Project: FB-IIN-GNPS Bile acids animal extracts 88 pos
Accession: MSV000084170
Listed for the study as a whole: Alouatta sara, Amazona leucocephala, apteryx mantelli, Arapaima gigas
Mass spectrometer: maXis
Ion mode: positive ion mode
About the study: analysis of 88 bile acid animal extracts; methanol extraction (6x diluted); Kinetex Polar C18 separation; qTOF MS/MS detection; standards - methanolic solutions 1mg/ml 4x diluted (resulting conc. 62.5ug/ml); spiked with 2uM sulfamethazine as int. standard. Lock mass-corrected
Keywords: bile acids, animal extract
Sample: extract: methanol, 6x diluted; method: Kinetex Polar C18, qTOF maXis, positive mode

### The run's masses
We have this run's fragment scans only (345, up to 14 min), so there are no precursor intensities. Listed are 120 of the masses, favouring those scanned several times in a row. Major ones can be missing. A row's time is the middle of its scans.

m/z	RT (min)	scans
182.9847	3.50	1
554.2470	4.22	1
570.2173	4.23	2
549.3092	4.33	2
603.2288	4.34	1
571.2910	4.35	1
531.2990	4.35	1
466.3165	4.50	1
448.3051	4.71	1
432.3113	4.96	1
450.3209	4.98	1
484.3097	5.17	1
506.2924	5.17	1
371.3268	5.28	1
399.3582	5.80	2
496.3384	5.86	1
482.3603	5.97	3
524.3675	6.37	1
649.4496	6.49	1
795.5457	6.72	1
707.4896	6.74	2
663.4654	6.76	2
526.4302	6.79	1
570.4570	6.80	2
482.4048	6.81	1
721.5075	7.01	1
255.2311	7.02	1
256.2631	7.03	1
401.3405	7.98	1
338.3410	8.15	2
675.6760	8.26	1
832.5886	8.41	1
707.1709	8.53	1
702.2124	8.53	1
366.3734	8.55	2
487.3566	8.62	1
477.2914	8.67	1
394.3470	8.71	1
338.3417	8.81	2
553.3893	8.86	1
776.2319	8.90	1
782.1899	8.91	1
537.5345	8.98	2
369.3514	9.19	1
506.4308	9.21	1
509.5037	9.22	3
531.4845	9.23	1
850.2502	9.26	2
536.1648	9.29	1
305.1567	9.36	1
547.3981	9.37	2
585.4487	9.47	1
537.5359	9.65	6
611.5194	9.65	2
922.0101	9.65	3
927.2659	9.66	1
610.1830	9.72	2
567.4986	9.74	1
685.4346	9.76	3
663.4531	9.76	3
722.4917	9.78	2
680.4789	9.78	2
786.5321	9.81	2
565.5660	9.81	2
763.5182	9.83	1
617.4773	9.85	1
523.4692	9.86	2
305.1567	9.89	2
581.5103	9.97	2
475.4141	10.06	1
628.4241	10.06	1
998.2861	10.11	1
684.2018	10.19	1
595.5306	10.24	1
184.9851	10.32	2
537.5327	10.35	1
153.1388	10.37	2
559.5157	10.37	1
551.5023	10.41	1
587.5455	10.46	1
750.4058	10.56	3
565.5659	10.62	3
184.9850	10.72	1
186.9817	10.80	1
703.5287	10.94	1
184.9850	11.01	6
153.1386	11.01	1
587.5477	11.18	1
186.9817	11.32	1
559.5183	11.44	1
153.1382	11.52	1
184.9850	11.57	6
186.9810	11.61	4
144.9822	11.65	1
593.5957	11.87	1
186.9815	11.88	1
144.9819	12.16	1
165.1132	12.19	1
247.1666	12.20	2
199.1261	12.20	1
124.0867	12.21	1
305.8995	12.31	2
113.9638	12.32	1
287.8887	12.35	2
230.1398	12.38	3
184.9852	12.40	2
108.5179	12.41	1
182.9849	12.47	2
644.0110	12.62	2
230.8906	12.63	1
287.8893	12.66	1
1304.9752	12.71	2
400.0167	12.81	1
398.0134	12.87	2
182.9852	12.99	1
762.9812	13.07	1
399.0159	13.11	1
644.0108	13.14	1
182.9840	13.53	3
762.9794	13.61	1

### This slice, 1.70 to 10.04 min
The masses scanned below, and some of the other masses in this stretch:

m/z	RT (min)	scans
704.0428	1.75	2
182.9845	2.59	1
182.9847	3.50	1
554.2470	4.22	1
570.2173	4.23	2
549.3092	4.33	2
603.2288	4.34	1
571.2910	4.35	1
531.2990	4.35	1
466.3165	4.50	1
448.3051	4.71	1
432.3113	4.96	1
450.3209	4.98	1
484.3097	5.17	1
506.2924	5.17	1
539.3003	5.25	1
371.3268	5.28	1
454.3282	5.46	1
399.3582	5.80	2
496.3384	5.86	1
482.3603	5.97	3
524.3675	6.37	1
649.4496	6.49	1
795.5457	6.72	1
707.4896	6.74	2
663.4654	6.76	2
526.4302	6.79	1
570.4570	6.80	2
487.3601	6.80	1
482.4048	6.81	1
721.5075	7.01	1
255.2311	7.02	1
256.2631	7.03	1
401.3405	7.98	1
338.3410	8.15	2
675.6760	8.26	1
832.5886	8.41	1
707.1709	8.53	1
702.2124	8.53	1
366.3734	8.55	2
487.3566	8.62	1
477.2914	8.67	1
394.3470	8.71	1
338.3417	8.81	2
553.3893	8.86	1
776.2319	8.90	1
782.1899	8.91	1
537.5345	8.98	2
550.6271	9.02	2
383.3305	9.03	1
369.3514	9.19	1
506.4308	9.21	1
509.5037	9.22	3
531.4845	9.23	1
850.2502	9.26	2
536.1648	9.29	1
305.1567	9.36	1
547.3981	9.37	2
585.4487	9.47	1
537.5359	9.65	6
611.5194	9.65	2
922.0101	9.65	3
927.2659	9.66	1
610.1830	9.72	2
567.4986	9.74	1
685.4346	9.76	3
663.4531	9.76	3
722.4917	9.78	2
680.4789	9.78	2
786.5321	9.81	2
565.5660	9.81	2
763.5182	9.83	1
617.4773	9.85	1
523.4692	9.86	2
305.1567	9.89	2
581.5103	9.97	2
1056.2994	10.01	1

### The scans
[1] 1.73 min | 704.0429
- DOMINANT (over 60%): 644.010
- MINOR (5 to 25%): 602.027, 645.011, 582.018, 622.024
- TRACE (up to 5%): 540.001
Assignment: Level 4: C19H21ClF3N3O20 | [M+H]+.
Assigned peaks:
644.010 = C18H18ClF3NO19+
582.018 = C16H15F3NO19+

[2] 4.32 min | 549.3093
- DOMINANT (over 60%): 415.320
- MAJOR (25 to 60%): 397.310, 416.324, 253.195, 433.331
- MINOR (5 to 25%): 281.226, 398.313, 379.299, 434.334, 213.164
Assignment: Tentative composition C27H49O9S+. Another ion of the same compound would help confirm this.

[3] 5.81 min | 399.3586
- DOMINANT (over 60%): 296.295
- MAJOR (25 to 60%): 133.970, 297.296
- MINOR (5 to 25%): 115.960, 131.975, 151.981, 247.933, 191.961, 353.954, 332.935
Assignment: C23H47N2O3+; most likely C23H46N2O3 as [M+H]+. No structure assigned. Some main peaks are unassigned, so the spectrum may be mixed.

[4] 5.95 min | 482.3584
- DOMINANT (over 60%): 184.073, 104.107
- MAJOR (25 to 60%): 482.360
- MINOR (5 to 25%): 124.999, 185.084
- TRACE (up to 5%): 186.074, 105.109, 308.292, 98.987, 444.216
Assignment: Likely the lipid LPC O-16:0 (C24H52NO6P, [M+H]+). Confidence 0.87.
Assigned peaks:
482.360 = C24H53NO6P+ precursor
184.073 = C5H15NO4P+
124.999 = C2H6O4P+
104.107 = C5H14NO+

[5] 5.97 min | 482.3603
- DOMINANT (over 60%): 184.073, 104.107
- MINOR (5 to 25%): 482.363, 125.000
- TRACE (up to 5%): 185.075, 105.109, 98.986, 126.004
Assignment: Likely the lipid LPC O-16:0 (C24H52NO6P, [M+H]+). Confidence 0.88.
Assigned peaks:
482.363 = C24H53NO6P+ precursor
184.073 = C5H15NO4P+
125.000 = C2H6O4P+
104.107 = C5H14NO+

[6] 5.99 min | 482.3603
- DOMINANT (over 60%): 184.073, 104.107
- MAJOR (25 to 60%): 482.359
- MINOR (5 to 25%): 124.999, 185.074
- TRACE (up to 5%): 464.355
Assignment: Likely the lipid LPC O-16:0 (C24H52NO6P, [M+H]+). Confidence 0.88.
Assigned peaks:
482.359 = C24H53NO6P+ precursor
184.073 = C5H15NO4P+
124.999 = C2H6O4P+
104.107 = C5H14NO+

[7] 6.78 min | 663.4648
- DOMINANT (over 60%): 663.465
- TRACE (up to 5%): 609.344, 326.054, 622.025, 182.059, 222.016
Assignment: Tentative composition C33H68NaO11+. Another ion of the same compound would help confirm this.

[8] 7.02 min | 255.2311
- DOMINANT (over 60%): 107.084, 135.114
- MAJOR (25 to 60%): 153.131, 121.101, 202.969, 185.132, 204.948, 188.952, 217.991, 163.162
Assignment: Ion formula C16H31O2+; adduct and structure open. A better scan would help confirm this. Some main peaks are unassigned, so the spectrum may be mixed.

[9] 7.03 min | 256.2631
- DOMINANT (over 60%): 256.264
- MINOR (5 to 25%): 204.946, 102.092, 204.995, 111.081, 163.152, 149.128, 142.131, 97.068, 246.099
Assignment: Tentative composition C16H34NO+. A better scan would help confirm this.

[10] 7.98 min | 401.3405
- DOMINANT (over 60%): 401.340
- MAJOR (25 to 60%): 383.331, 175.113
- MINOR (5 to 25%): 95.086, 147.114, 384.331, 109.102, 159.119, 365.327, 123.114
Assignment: Ion formula C27H45O2+; adduct and structure open.

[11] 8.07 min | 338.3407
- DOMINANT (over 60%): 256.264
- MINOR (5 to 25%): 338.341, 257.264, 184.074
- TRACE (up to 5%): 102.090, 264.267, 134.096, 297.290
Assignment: Tentatively N-cyclohexylhexadecanamide, CCCCCCCCCCCCCCCC(=O)NC1CCCCC1 or a related isomer (C22H43NO, [M+H]+). A better scan would help confirm this. Confidence 0.67.
Assigned peaks:
338.341 = C22H44NO+ precursor
256.264 = C16H34NO+

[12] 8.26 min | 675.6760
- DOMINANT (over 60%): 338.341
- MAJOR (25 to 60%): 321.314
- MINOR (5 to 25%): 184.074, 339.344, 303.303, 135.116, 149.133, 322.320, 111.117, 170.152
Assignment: Tentative composition C44H87N2O2+. Confidence 0.85.
Assigned peaks:
338.341 = C22H44NO+
321.314 = C22H41O+
303.303 = C22H39+
149.133 = C11H17+
135.116 = C10H15+
111.117 = C8H15+

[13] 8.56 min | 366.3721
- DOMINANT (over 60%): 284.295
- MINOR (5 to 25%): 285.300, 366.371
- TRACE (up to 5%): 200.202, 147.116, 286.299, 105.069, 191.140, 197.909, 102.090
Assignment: Tentative composition C24H48NO+. A better scan would help confirm this. Confidence 0.78.
Assigned peaks:
366.371 = C24H48NO+ precursor
284.295 = C18H38NO+

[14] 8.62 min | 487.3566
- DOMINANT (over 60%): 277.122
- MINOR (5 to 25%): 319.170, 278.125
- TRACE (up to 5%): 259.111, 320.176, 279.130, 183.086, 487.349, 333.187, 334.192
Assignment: Ranked ion formulas (unconfirmed): C34H47O2+ 0.82. Under C34H47O2+: assigned product ions: 319.170 C22H23O2+, 277.122 C19H17O2+, 259.111 C19H15O+.

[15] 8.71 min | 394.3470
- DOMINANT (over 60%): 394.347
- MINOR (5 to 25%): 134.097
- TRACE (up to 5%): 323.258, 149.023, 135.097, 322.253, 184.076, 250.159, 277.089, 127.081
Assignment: [M+H]+ of C28H43N; best candidate, uncertain: DODPA, CC(C)(C)CC(C)(C)c1ccc(Nc2ccc(C(C)(C)CC(C)(C)C)cc2)cc1. Confidence 0.62. Likely class: Benzene and substituted derivatives. A better scan would help confirm this.
Candidates for C28H43N [M+H]+, with the chance of each:
DODPA, CC(C)(C)CC(C)(C)c1ccc(Nc2ccc(C(C)(C)CC(C)(C)C)cc2)cc1 0.62
CCCCCC(C)(C)c1ccc(Nc2ccc(C(C)(C)CCCCC)cc2)cc1 0.13
CCC(C)(C)C(C)(C)c1ccc(Nc2ccc(C(C)(C)C(C)(C)CC)cc2)cc1 0.05
CCCC(C)C(C)(C)c1ccc(Nc2ccc(C(C)(C)C(C)CCC)cc2)cc1 0.04
not listed 0.16
Assigned peaks:
394.347 = C28H44N+ precursor
322.253 = C23H32N+
134.097 = C9H12N+

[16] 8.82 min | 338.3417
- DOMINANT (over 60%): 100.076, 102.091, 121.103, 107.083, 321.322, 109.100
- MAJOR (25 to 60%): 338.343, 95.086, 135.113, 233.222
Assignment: Ion formula C22H44NO+; adduct and structure open. Some main peaks are unassigned, so the spectrum may be mixed.

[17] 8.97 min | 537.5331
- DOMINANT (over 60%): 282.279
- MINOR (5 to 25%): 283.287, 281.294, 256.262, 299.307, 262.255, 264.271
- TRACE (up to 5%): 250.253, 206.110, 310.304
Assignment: Tentatively N-[2-(hexadecanoylamino)ethyl]hexadecanamide, CCCCCCCCCCCCCCCC(=O)NCCNC(=O)CCCCCCCCCCCCCCC or a related isomer (C34H68N2O2, [M+H]+). Confidence 0.55. Likely class: Fatty Acyls.
Assigned peaks:
299.307 = C18H39N2O+
282.279 = C18H36NO+
250.253 = C17H32N+

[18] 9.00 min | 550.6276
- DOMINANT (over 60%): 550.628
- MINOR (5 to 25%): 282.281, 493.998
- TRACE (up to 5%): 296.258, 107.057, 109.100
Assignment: Tentative composition C38H80N+.

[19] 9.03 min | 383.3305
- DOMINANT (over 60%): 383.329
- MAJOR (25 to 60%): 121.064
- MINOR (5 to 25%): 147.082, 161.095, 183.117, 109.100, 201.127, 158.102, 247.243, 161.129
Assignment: Ion formula C27H43O+; adduct and structure open.

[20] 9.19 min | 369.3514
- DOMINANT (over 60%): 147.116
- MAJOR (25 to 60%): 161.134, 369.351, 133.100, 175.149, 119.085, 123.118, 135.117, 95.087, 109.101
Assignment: Ion formula C27H45+; adduct and structure open. A better scan would help confirm this.

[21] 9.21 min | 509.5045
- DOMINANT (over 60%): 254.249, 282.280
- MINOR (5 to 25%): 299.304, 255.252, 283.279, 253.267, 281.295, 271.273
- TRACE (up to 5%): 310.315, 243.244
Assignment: C32H65N2O2+; most likely C32H64N2O2 as [M+H]+. No structure assigned. Confidence 0.95. Likely class: Fatty Acyls.
Candidates for C32H64N2O2 [M+H]+, with the chance of each:
N-[2-(tetradecanoylamino)ethyl]hexadecanamide, CCCCCCCCCCCCCCCC(=O)NCCNC(=O)CCCCCCCCCCCCC 0.50
not listed 0.50
Assigned peaks:
282.280 = C18H36NO+
281.295 = C18H37N2+
271.273 = C16H35N2O+
254.249 = C16H32NO+

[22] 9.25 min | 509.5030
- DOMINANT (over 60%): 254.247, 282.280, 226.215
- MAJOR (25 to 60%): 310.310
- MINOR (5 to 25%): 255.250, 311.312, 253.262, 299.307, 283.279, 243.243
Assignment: Tentatively N-[2-(tetradecanoylamino)ethyl]hexadecanamide, CCCCCCCCCCCCCCCC(=O)NCCNC(=O)CCCCCCCCCCCCC or a related isomer (C32H64N2O2, [M+H]+). Confidence 0.50. Likely class: Fatty Acyls.
Assigned peaks:
310.310 = C20H40NO+
282.280 = C18H36NO+
254.247 = C16H32NO+
243.243 = C14H31N2O+

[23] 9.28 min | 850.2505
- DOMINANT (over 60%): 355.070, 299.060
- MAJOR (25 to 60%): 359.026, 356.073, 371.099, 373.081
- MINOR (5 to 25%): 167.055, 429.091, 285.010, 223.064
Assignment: Likely siloxane background ion. Confidence 0.95.

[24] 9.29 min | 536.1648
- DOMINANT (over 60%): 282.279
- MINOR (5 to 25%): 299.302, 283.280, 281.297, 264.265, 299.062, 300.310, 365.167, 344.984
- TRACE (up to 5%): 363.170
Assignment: Likely siloxane background ion. A better scan would help confirm this. Confidence 0.93.

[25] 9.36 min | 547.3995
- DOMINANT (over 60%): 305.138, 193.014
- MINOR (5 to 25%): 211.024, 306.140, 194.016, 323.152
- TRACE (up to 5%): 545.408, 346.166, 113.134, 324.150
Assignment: C33H55O6+; most likely C33H54O6 as [M+H]+. No structure assigned. Confidence 0.97. Likely class: Benzene and substituted derivatives.
Candidates for C33H54O6 [M+H]+, with the chance of each:
Tris(2-ethylhexyl)trimellitate, CCCCC(CC)COC(=O)c1ccc(C(=O)OCC(CC)CCCC)c(C(=O)OCC(CC)CCCC)c1 0.27
trioctyl benzene-1,2,4-tricarboxylate, CCCCCCCCOC(=O)c1ccc(C(=O)OCCCCCCCC)c(C(=O)OCCCCCCCC)c1 0.19
tris(6-methylheptyl) benzene-1,2,4-tricarboxylate, CC(C)CCCCCOC(=O)c1ccc(C(=O)OCCCCCC(C)C)c(C(=O)OCCCCCC(C)C)c1 0.05
trioctan-2-yl benzene-1,2,4-tricarboxylate, CCCCCCC(C)OC(=O)c1ccc(C(=O)OC(C)CCCCCC)c(C(=O)OC(C)CCCCCC)c1 0.04
not listed 0.45
Assigned peaks:
305.138 = C17H21O5+
211.024 = C9H7O6+
193.014 = C9H5O5+

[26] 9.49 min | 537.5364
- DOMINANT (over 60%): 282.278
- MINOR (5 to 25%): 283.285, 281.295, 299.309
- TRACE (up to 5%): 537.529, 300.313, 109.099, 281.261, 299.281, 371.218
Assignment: Tentative composition C34H69N2O2+. A better scan would help confirm this. Confidence 0.62.
Candidates for C34H68N2O2 [M+H]+, with the chance of each:
N-[2-(hexadecanoylamino)ethyl]hexadecanamide, CCCCCCCCCCCCCCCC(=O)NCCNC(=O)CCCCCCCCCCCCCCC 0.27
not listed 0.73
Assigned peaks:
537.529 = C34H69N2O2+ precursor
282.278 = C18H36NO+
281.295 = C18H37N2+

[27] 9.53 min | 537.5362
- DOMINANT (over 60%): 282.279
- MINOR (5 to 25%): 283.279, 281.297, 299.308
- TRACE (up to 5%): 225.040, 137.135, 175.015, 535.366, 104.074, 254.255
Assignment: Tentative composition C34H69N2O2+. A better scan would help confirm this. Confidence 0.66.
Candidates for C34H68N2O2 [M+H]+, with the chance of each:
N-[2-(hexadecanoylamino)ethyl]hexadecanamide, CCCCCCCCCCCCCCCC(=O)NCCNC(=O)CCCCCCCCCCCCCCC 0.31
not listed 0.69
Assigned peaks:
282.279 = C18H36NO+

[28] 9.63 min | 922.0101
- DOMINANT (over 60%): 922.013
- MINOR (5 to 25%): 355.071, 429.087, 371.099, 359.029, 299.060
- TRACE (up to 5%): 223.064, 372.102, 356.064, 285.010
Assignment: Likely siloxane background ion. Confidence 0.95.

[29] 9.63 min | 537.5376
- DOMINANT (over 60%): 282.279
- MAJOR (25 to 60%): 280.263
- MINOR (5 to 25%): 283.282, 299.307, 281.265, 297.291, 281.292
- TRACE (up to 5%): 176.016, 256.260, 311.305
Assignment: Tentatively N-[2-(hexadecanoylamino)ethyl]hexadecanamide, CCCCCCCCCCCCCCCC(=O)NCCNC(=O)CCCCCCCCCCCCCCC or a related isomer (C34H68N2O2, [M+H]+). A better scan would help confirm this. Confidence 0.50.
Assigned peaks:
299.307 = C18H39N2O+
282.279 = C18H36NO+
280.263 = C18H34NO+

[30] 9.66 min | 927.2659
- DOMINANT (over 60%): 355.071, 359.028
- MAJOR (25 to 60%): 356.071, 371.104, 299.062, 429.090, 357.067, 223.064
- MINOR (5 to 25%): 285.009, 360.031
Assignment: Likely siloxane background ion. Confidence 0.95.

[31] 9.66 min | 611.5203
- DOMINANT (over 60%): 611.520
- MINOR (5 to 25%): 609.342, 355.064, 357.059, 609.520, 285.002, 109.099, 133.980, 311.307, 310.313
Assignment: Likely siloxane background ion. A better scan would help confirm this. Confidence 0.93.

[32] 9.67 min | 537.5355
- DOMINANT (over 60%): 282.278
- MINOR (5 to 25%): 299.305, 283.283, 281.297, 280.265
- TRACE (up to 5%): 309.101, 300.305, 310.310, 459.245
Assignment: C34H69N2O2+; most likely C34H68N2O2 as [M+H]+. No structure assigned. A better scan would help confirm this. Confidence 0.75.
Candidates for C34H68N2O2 [M+H]+, with the chance of each:
N-[2-(hexadecanoylamino)ethyl]hexadecanamide, CCCCCCCCCCCCCCCC(=O)NCCNC(=O)CCCCCCCCCCCCCCC 0.36
not listed 0.64
Assigned peaks:
299.305 = C18H39N2O+
282.278 = C18H36NO+

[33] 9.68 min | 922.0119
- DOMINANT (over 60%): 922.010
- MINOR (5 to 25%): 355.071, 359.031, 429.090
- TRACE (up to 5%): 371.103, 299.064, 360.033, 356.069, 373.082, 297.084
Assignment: Likely siloxane background ion. Confidence 0.95.

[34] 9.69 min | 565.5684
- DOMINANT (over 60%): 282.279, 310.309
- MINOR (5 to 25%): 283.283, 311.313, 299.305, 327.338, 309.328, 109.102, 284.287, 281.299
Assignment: Tentatively N-[2-(hexadecanoylamino)ethyl]octadecanamide, CCCCCCCCCCCCCCCCCC(=O)NCCNC(=O)CCCCCCCCCCCCCCC or a related isomer (C36H72N2O2, [M+H]+). Confidence 0.52. Likely class: Fatty Acyls.
Candidates for C36H72N2O2 [M+H]+, with the chance of each:
N-[2-(hexadecanoylamino)ethyl]octadecanamide, CCCCCCCCCCCCCCCCCC(=O)NCCNC(=O)CCCCCCCCCCCCCCC 0.42
not listed 0.58
Assigned peaks:
327.338 = C20H43N2O+
310.309 = C20H40NO+
299.305 = C18H39N2O+
282.279 = C18H36NO+
109.102 = C8H13+

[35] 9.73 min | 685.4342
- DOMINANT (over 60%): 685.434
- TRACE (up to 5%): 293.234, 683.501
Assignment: Ion formula C42H63NaO4P+; adduct and structure open. Another ion of the same compound would help confirm this.

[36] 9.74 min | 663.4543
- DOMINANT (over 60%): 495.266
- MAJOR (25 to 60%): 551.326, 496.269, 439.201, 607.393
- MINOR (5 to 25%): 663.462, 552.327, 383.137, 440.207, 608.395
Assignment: Tris(2,4-di-tert-butylphenyl)phosphate, C42H63O4P, [M+H]+, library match (level 2). SMILES CC(C)(C)c1ccc(OP(=O)(Oc2ccc(C(C)(C)C)cc2C(C)(C)C)Oc2ccc(C(C)(C)C)cc2C(C)(C)C)c(C(C)(C)C)c1. Compound class: Organic acids and derivatives / Organic phosphoric acids and derivatives.
Assigned peaks:
607.393 = C38H56O4P+
551.326 = C34H48O4P+
495.266 = C30H40O4P+
439.201 = C26H32O4P+

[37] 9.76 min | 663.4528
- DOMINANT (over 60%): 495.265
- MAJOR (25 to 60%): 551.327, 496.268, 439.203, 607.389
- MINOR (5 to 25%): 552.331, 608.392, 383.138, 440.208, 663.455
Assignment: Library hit: Tris(2,4-di-tert-butylphenyl)phosphate; C42H63O4P; [M+H]+; CC(C)(C)c1ccc(OP(=O)(Oc2ccc(C(C)(C)C)cc2C(C)(C)C)Oc2ccc(C(C)(C)C)cc2C(C)(C)C)c(C(C)(C)C)c1. Compound class: Organic acids and derivatives > Organic phosphoric acids and derivatives.
Assigned peaks:
663.455 = C42H64O4P+ precursor
607.389 = C38H56O4P+
551.327 = C34H48O4P+
495.265 = C30H40O4P+
439.203 = C26H32O4P+

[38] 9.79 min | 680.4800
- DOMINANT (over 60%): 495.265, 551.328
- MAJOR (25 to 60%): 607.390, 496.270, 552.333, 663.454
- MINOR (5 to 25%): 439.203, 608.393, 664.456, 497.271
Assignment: Comes out with scan 36, and the two masses fit one molecule, C42H63O4P, as [M+H]+ there and [M+NH4]+ here. [M+NH4]+ of C42H63O4P, probably Tris(2,4-di-tert-butylphenyl)phosphate, CC(C)(C)c1ccc(OP(=O)(Oc2ccc(C(C)(C)C)cc2C(C)(C)C)Oc2ccc(C(C)(C)C)cc2C(C)(C)C)c(C(C)(C)C)c1. Confidence 0.80. Likely class: Organic phosphoric acids and derivatives.
Candidates for C42H63O4P [M+NH4]+, with the chance of each:
Tris(2,4-di-tert-butylphenyl)phosphate, CC(C)(C)c1ccc(OP(=O)(Oc2ccc(C(C)(C)C)cc2C(C)(C)C)Oc2ccc(C(C)(C)C)cc2C(C)(C)C)c(C(C)(C)C)c1 0.80
not listed 0.20
Assigned peaks:
663.454 = C42H64O4P+
607.390 = C38H56O4P+
551.328 = C34H48O4P+
495.265 = C30H40O4P+
439.203 = C26H32O4P+

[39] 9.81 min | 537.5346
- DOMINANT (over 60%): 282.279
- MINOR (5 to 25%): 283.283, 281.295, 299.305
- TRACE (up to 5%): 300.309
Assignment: Tentatively N-[2-(hexadecanoylamino)ethyl]hexadecanamide, CCCCCCCCCCCCCCCC(=O)NCCNC(=O)CCCCCCCCCCCCCCC or a related isomer (C34H68N2O2, [M+H]+). Confidence 0.57. Likely class: Fatty Acyls.
Assigned peaks:
299.305 = C18H39N2O+
282.279 = C18H36NO+
281.295 = C18H37N2+

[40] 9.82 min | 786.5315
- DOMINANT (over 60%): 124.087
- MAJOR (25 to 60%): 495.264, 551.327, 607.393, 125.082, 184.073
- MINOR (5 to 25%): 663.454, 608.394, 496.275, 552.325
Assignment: Small ions: 125.082 C5H9N4+, 124.087 C6H10N3+.

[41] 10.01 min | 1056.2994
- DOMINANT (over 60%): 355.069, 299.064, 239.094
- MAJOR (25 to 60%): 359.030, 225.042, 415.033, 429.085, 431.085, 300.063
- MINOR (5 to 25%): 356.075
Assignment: Likely siloxane background ion. Confidence 0.95.

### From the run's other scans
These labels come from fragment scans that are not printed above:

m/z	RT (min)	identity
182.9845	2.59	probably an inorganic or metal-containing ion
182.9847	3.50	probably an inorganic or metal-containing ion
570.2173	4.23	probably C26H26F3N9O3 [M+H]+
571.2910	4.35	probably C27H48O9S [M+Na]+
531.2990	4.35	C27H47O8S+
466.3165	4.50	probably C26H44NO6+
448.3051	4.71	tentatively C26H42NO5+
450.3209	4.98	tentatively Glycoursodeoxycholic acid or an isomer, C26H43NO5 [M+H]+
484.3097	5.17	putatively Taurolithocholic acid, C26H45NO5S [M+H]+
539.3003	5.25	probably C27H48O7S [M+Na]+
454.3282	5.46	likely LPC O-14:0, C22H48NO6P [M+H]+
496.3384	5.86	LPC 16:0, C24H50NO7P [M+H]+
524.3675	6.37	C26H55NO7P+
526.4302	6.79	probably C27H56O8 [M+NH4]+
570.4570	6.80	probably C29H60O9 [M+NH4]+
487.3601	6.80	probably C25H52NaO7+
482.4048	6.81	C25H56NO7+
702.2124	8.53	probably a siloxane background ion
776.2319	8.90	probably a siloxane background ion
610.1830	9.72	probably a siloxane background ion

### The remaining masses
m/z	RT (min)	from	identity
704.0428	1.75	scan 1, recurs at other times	probably C19H21ClF3N3O20 [M+H]+ (perhaps background, or a peak's tail)
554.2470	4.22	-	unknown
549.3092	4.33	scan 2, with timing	probably [M+H]+ of the molecule that gives 571.2910 (C27H48O9S)
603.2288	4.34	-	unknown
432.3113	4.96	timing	probably [M+H-H2O]+ of the molecule that gives 450.3209 (tentatively Glycoursodeoxycholic acid or an isomer)
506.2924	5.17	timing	probably [M+Na]+ of the molecule that gives 484.3097 (putatively Taurolithocholic acid)
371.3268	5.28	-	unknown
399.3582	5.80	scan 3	probably C23H46N2O3 [M+H]+ (the spectrum may be mixed)
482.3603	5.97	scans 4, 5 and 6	likely LPC O-16:0, C24H52NO6P [M+H]+
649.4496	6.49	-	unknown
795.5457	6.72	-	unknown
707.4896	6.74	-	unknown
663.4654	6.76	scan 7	tentatively C33H68NaO11+
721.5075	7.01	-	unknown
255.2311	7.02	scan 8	probably C16H31O2+ (the spectrum may be mixed)
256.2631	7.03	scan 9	tentatively C16H34NO+
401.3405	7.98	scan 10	probably C27H45O2+
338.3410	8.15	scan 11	tentatively N-cyclohexylhexadecanamide or an isomer, C22H43NO [M+H]+, usually a lab contaminant
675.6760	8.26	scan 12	tentatively C44H87N2O2+
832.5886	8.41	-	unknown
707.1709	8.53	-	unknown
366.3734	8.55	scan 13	tentatively C24H48NO+
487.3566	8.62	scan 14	unknown
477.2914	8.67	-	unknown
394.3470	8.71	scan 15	tentatively DODPA, C28H43N [M+H]+, usually a lab contaminant
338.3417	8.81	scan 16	probably C22H44NO+ (the spectrum may be mixed)
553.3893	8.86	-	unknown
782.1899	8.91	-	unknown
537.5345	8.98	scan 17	tentatively N-[2-(hexadecanoylamino)ethyl]hexadecanamide or an isomer, C34H68N2O2 [M+H]+, usually a lab contaminant
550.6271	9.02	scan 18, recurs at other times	tentatively C38H80N+ (perhaps background, or a peak's tail)
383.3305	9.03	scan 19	probably C27H43O+
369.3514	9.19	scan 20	probably C27H45+
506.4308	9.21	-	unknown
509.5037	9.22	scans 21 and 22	tentatively N-[2-(tetradecanoylamino)ethyl]hexadecanamide or an isomer, C32H64N2O2 [M+H]+, usually a lab contaminant
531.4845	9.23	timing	probably [M+Na]+ of the molecule that gives 509.5037 (C32H64N2O2), usually a lab contaminant
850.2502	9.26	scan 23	probably a siloxane background ion
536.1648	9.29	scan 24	probably a siloxane background ion
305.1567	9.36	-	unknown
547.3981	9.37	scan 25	probably C33H54O6 [M+H]+
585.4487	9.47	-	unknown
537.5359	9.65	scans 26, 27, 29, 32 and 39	tentatively N-[2-(hexadecanoylamino)ethyl]hexadecanamide or an isomer, C34H68N2O2 [M+H]+, usually a lab contaminant
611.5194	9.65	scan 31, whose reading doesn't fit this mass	unknown
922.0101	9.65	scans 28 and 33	probably a siloxane background ion
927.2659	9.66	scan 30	probably a siloxane background ion
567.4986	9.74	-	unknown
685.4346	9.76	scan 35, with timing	probably [M+Na]+ of the molecule that gives 663.4531 (putatively Tris(2,4-di-tert-butylphenyl)phosphate), usually a lab contaminant
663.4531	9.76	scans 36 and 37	putatively Tris(2,4-di-tert-butylphenyl)phosphate, C42H63O4P [M+H]+, usually a lab contaminant
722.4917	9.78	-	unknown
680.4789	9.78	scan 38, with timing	probably [M+NH4]+ of the molecule that gives 663.4531 (putatively Tris(2,4-di-tert-butylphenyl)phosphate), usually a lab contaminant
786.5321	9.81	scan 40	unknown
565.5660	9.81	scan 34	tentatively N-[2-(hexadecanoylamino)ethyl]octadecanamide or an isomer, C36H72N2O2 [M+H]+, usually a lab contaminant
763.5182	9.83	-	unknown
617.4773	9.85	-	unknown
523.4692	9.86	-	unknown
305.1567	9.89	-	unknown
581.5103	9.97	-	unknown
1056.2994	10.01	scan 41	probably a siloxane background ion

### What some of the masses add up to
- At 4.35 min, 2 masses probably come from one molecule, C27H48O9S: 571.2910 [M+Na]+ and 549.3092 [M+H]+.
- At 4.98 min, 2 masses probably come from one molecule, tentatively Glycoursodeoxycholic acid or an isomer (C26H43NO5): 450.3209 [M+H]+ and 432.3113 [M+H-H2O]+.
- At 5.17 min, 2 masses probably come from one molecule, putatively Taurolithocholic acid (C26H45NO5S): 484.3097 [M+H]+ and 506.2924 [M+Na]+.
- At 9.22 min, 2 masses probably come from one molecule, tentatively N-[2-(tetradecanoylamino)ethyl]hexadecanamide or an isomer (C32H64N2O2), usually a lab contaminant: 509.5037 [M+H]+ and 531.4845 [M+Na]+.
- At 9.76 min, 3 masses probably come from one molecule, putatively Tris(2,4-di-tert-butylphenyl)phosphate (C42H63O4P), usually a lab contaminant: 663.4531 [M+H]+, 685.4346 [M+Na]+ and 680.4789 [M+NH4]+.